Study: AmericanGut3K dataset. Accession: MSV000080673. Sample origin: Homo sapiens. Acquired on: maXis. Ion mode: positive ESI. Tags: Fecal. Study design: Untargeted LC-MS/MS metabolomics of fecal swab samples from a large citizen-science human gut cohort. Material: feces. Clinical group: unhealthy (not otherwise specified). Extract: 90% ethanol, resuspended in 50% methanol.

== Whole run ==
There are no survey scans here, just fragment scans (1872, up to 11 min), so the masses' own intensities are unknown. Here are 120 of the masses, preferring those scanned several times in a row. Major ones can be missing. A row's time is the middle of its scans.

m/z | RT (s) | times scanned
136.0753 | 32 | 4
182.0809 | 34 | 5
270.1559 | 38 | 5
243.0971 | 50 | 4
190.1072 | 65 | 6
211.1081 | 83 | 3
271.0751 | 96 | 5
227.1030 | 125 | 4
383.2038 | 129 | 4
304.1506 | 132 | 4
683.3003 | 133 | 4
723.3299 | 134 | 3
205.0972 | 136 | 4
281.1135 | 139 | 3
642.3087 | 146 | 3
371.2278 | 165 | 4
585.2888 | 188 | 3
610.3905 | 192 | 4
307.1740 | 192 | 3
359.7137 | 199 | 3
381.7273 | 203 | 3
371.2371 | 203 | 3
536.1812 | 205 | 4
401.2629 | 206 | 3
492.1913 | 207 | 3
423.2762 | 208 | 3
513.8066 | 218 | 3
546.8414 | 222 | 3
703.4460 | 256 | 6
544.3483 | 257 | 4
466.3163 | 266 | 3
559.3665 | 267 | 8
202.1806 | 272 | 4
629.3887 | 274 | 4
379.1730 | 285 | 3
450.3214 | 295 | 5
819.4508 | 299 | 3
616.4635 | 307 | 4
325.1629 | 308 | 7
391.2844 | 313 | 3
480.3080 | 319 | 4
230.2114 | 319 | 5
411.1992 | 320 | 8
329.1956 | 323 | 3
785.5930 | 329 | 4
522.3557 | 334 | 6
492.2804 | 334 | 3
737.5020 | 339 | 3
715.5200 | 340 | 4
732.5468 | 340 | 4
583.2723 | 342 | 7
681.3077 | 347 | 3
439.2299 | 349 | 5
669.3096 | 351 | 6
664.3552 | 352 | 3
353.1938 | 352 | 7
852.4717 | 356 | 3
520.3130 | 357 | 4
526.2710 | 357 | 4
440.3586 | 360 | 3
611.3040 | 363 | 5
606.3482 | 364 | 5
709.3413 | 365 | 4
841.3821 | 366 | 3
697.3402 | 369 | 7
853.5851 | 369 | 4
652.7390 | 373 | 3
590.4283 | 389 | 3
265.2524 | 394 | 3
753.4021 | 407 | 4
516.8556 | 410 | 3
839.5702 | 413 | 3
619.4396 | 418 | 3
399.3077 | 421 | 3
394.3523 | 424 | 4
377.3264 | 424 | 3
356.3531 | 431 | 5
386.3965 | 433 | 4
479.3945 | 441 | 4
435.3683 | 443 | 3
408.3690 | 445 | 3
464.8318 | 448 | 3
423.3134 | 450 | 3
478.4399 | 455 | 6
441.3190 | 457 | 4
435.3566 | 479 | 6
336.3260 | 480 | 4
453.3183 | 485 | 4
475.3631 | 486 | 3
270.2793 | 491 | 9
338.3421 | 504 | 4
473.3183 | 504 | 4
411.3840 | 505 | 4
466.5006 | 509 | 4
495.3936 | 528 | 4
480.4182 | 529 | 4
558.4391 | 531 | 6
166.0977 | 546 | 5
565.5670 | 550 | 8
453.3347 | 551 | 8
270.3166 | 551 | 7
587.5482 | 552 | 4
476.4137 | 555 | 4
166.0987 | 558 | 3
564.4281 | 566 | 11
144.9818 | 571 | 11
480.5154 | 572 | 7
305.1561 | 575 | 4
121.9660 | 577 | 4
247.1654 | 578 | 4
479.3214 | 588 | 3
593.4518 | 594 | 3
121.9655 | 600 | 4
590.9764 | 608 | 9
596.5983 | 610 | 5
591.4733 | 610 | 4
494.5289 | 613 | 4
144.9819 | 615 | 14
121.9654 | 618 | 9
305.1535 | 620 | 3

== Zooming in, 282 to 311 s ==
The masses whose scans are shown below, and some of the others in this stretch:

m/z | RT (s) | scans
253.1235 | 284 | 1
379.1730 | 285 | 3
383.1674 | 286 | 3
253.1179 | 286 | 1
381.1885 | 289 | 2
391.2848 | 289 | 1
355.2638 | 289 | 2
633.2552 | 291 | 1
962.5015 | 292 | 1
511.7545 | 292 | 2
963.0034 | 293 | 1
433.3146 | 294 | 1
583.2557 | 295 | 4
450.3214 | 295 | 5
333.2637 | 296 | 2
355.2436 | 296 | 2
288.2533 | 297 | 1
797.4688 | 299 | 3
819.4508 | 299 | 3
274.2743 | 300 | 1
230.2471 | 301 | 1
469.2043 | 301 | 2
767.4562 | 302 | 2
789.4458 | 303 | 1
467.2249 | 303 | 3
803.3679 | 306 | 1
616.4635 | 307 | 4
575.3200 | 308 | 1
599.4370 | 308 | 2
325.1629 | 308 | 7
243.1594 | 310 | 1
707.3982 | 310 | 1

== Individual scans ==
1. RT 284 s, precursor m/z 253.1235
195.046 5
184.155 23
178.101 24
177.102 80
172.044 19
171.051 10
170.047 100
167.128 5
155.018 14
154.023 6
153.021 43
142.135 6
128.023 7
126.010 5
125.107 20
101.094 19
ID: Fragments with one fitting formula: 167.128 C8H15N4+.

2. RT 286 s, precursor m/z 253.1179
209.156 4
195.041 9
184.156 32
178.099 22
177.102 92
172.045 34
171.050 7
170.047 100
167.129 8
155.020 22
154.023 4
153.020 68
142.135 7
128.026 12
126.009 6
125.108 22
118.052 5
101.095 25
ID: Candidate ion formulas, none certain: C12H17N2O4+ 0.54. The first would be C12H16N2O4 as [M+H]+. Assuming C12H17N2O4+: peaks explained: 195.041 C8H7N2O4+, 177.102 C10H13N2O+, 125.108 C7H13N2+, 101.095 C6H13O+.

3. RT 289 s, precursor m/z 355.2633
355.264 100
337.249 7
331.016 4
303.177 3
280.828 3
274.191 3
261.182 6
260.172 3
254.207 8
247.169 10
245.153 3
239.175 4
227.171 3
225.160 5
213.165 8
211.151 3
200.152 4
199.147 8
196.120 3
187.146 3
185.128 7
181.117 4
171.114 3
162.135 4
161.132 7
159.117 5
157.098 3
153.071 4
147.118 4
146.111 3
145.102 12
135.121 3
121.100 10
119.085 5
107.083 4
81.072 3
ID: Composition C24H35O2+; not identified further.

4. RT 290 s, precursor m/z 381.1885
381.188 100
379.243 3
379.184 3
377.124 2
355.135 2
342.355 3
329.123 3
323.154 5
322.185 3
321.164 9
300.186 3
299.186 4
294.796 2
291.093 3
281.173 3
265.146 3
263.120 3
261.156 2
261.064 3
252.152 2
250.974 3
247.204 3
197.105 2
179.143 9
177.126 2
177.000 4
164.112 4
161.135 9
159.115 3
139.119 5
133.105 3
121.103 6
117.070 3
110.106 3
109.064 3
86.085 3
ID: Ion formula probably C18H30NaO7+.

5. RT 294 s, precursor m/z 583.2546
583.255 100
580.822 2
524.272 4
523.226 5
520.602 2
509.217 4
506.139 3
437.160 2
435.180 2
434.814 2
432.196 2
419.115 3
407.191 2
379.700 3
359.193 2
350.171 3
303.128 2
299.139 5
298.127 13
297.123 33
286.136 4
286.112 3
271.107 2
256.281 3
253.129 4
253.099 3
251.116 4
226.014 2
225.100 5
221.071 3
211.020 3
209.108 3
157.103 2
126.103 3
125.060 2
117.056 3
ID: C33H35N4O6+; most likely C33H34N4O6 as [M+H]+. No structure assigned.
Peaks: 125.060: C7H9O2+ | 209.108: C14H13N2+ | 221.071: C14H9N2O+ | 225.100: C14H13N2O+ | 251.116: C16H15N2O+ | 253.129: C11H17N4O3+ | 271.107: C15H15N2O3+ | 286.136: C21H18O+• | 297.123: C17H17N2O3+ | 299.139: C17H19N2O3+ | 303.128: C11H19N4O6+ | 350.171: C17H24N3O5+ | 407.191: C19H27N4O6+ | 432.196: C30H26NO2+ | 437.160: C26H21N4O3+ | 509.217: C30H29N4O4+ (loss of C3H6O2) | 583.255: C33H35N4O6+ (precursor)
Ranked candidates for C33H34N4O6 [M+H]+: C=CC1=C(C)C(=O)NC1=Cc1[nH]c(Cc2[nH]c3c(c2CCC(=O)O)C(C)C2=C(C=C)C(=O)NC2=C3)c(CCC(=O)O)c1C, p=0.10 | other, p=0.90

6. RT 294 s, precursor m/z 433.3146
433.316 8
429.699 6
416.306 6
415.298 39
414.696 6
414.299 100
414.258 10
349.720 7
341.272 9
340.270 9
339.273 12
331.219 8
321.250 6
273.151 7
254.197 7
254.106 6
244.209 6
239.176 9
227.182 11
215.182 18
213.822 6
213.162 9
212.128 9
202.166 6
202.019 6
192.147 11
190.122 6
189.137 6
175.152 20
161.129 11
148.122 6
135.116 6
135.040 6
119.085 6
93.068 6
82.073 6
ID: Fragments with one fitting formula: 135.116 C10H15+, 119.085 C9H11+.

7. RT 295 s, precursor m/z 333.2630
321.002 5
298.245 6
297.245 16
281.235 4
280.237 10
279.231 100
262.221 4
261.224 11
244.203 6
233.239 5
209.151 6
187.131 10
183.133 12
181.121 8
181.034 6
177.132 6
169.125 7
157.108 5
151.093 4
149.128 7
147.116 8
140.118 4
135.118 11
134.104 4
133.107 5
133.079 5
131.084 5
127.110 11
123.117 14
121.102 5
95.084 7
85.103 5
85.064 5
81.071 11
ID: C18H37O5+; most likely C18H36O5 as [M+H]+. No structure assigned. A better scan would help confirm this.
Peaks: 85.064: C5H9O+ | 123.117: C9H15+ | 135.118: C10H15+ | 147.116: C11H15+ | 181.121: C11H17O2+ | 279.231: C18H31O2+ (loss of 3 H2O)

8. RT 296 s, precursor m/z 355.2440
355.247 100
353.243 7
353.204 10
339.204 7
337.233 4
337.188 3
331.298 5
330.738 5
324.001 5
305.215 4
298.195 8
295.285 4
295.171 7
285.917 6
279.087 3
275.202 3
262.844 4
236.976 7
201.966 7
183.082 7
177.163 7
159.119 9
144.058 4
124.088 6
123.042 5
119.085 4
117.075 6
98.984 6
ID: Elutes with scan 7, and together they fit one molecule, C18H36O5, as [M+H]+ there and [M+Na]+ here. The ion is then C18H36NaO5+.

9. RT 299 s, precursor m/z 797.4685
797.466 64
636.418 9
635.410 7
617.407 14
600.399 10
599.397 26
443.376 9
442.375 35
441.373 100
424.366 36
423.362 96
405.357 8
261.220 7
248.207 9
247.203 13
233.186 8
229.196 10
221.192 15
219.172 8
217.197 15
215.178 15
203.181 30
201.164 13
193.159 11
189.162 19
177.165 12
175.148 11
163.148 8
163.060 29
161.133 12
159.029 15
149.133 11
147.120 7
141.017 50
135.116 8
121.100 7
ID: [M+H]+ of C42H68O14; a weak lead is Soyasaponin III, CC1(C)CC(O)C2(C)CCC3(C)C(=CCC4C5(C)CCC(OC6OC(C(=O)O)C(O)C(O)C6OC6OC(CO)C(O)C(O)C6O)C(C)(CO)C5CCC43C)C2C1 or something close to it. Likely class: Prenol lipids.
Peaks: 121.100: C9H13+ | 135.116: C10H15+ | 141.017: C6H5O4+ | 159.029: C6H7O5+ | 161.133: C12H17+ | 163.060: C6H11O5+ | 163.148: C12H19+ | 175.148: C13H19+ | 193.159: C13H21O+ | 201.164: C15H21+ | 215.178: C16H23+ | 261.220: C18H29O+ | 405.357: C23H49O5+ | 423.362: C30H47O+ | 441.373: C30H49O2+ | 635.410: C36H59O9+ | 797.466: C42H69O14+ (precursor)

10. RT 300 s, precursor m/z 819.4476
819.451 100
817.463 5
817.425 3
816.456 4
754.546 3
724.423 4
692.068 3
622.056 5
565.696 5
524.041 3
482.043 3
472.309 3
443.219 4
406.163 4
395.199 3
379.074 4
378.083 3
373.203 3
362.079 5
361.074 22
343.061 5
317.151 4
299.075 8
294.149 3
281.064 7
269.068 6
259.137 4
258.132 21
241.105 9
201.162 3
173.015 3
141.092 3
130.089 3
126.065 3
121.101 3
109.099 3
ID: Appears at about the same time as scan 9, and the two masses fit one molecule, C42H68O14, as [M+H]+ there and [M+Na]+ here. The ion is then C42H68NaO14+.

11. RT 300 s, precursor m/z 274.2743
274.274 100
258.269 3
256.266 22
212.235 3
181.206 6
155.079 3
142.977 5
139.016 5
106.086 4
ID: Ion formula probably C16H36NO2+.

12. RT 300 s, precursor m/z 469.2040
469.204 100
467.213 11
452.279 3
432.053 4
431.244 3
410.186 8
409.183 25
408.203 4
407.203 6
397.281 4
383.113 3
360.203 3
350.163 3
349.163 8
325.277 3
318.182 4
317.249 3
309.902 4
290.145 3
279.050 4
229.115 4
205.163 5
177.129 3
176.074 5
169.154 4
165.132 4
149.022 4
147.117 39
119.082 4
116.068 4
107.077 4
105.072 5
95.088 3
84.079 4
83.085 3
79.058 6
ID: Mass differences fit C2H4O2 to 409.183. Fragments with one fitting formula: 147.117 C11H15+, 83.085 C6H11+.

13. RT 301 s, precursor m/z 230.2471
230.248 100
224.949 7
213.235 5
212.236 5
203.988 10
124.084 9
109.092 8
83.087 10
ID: Ion formula probably C14H32NO+.

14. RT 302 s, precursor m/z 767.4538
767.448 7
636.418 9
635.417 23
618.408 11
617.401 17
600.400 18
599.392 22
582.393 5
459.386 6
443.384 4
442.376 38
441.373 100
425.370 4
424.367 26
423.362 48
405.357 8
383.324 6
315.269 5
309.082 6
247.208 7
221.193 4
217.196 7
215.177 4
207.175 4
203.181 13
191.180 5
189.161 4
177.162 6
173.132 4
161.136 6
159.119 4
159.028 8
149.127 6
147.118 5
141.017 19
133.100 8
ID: [M+H]+ of C41H66O13; a weak lead is Soyasaponin IV, CC1(C)CC(O)C2(C)CCC3(C)C(=CCC4C5(C)CCC(OC6OC(C(=O)O)C(O)C(O)C6OC6OCC(O)C(O)C6O)C(C)(CO)C5CCC43C)C2C1 or something close to it.
Peaks: 133.100: C10H13+ | 141.017: C6H5O4+ | 159.028: C6H7O5+ | 173.132: C13H17+ | 191.180: C14H23+ | 217.196: C16H25+ | 309.082: C11H17O10+ | 315.269: C22H35O+ | 405.357: C23H49O5+ | 423.362: C30H47O+ | 424.367: C30H48O+• | 441.373: C30H49O2+ | 599.392: C36H55O7+ | 600.400: C36H56O7+• | 617.401: C36H57O8+ | 618.408: C36H58O8+• | 635.417: C36H59O9+ | 767.448: C41H67O13+ (precursor)
Ranked candidates for C41H66O13 [M+H]+: Soyasaponin IV, CC1(C)CC(O)C2(C)CCC3(C)C(=CCC4C5(C)CCC(OC6OC(C(=O)O)C(O)C(O)C6OC6OCC(O)C(O)C6O)C(C)(CO)C5CCC43C)C2C1, p=0.16 | other, p=0.84

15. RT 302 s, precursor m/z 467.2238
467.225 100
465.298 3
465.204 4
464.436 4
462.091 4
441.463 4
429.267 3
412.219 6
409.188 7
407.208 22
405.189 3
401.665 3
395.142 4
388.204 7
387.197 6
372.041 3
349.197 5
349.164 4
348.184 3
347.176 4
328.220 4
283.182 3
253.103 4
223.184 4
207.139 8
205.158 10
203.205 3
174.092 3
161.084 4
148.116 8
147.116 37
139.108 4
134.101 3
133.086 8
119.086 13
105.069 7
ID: Ion formula probably C22H36NaO9+. A better scan would help confirm this.
Peaks: 105.069: C8H9+ | 119.086: C9H11+ | 133.086: C6H13O3+ | 147.116: C11H15+ | 205.158: C14H21O+ | 253.103: C11H18NaO5+ | 349.164: C19H25O6+ | 349.197: C18H30NaO5+ | 387.197: C17H32NaO8+ (loss of C5H4O) | 407.208: C22H31O7+ | 467.225: C22H36NaO9+ (precursor)

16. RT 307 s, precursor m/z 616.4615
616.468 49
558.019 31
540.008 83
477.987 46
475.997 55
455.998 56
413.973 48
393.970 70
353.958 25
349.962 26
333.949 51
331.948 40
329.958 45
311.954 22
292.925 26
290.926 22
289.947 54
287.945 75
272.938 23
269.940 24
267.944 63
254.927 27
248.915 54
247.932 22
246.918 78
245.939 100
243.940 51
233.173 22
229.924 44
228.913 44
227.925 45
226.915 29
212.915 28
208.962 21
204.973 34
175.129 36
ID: Ion formula probably C30H66NO11+. A better scan would help confirm this. Some main peaks are unassigned, so the spectrum may be mixed.

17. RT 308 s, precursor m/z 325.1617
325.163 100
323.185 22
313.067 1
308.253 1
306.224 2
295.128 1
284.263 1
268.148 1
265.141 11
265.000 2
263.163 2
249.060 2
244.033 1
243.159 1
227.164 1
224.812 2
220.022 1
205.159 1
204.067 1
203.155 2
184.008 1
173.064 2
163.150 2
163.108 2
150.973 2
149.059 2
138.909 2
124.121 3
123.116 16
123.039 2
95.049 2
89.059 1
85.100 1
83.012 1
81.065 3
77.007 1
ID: Ion formula probably C15H26NaO6+. A better scan would help confirm this.

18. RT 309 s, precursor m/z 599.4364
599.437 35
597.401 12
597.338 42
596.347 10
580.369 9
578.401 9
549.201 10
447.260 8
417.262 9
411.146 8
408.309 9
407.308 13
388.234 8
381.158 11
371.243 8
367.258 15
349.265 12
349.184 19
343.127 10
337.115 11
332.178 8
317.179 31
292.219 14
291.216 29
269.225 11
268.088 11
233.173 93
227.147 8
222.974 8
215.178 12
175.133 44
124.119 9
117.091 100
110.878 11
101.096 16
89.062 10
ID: Tentatively PPG (10), CC(O)COC(C)COC(C)COC(C)COC(C)COC(C)COC(C)COC(C)COC(C)COC(C)CO (C30H62O11, [M+H]+). Likely class: Organooxygen compounds.
Peaks: 101.096: C6H13O+ | 117.091: C6H13O2+ | 175.133: C9H19O3+ | 215.178: C16H23+ | 233.173: C12H25O4+ | 269.225: C20H29+ | 291.216: C15H31O5+ | 599.437: C30H63O11+ (precursor)
Ranked candidates for C30H62O11 [M+H]+: PPG (10), CC(O)COC(C)COC(C)COC(C)COC(C)COC(C)COC(C)COC(C)COC(C)COC(C)CO, p=0.52 | CC(O)COC(C)COC(C)COC(C)COC(C)COCC(C)OCC(C)OCC(C)OCC(C)OCC(C)O, p=0.16 | other, p=0.32

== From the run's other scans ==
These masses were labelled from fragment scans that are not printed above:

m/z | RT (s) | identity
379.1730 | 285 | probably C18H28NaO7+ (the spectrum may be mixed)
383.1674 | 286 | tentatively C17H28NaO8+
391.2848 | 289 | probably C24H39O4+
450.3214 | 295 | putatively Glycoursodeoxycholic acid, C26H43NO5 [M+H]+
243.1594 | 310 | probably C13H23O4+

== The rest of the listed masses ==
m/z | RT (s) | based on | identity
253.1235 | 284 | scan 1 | unlabelled
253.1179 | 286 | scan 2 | unlabelled
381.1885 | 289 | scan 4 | tentatively C18H30NaO7+
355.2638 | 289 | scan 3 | probably C24H35O2+
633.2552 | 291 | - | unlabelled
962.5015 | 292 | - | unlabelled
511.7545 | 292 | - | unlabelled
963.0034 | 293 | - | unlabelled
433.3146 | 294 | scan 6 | unlabelled
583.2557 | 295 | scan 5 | probably C33H34N4O6 [M+H]+
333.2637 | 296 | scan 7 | probably C18H36O5 [M+H]+
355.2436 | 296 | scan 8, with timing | probably [M+Na]+ of the molecule that gives 333.2637 (C18H36O5)
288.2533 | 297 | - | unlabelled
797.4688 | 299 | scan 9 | tentatively Soyasaponin III or an isomer, C42H68O14 [M+H]+
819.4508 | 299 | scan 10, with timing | probably [M+Na]+ of the molecule that gives 797.4688 (tentatively Soyasaponin III or an isomer)
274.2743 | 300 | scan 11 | tentatively C16H36NO2+
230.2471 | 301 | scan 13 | tentatively C14H32NO+
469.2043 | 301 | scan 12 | unlabelled
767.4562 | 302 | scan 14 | tentatively Soyasaponin IV or an isomer, C41H66O13 [M+H]+
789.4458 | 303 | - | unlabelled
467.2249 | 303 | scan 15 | tentatively C22H36NaO9+
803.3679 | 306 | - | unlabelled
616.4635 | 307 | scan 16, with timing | probably [M+NH4]+ of the molecule that gives 599.4370 (tentatively PPG (10)), usually a lab contaminant
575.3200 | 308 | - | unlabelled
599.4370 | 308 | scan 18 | tentatively PPG (10), C30H62O11 [M+H]+, usually a lab contaminant
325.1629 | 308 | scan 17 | tentatively C15H26NaO6+
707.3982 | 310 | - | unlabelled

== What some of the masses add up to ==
- At 296 s, 2 masses probably come from one molecule, C18H36O5: 333.2637 [M+H]+ and 355.2436 [M+Na]+.
- At 299 s, 2 masses probably come from one molecule, tentatively Soyasaponin III or an isomer (C42H68O14): 797.4688 [M+H]+ and 819.4508 [M+Na]+.
- At 308 s, 2 masses probably come from one molecule, tentatively PPG (10) (C30H62O11), usually a lab contaminant: 599.4370 [M+H]+ and 616.4635 [M+NH4]+.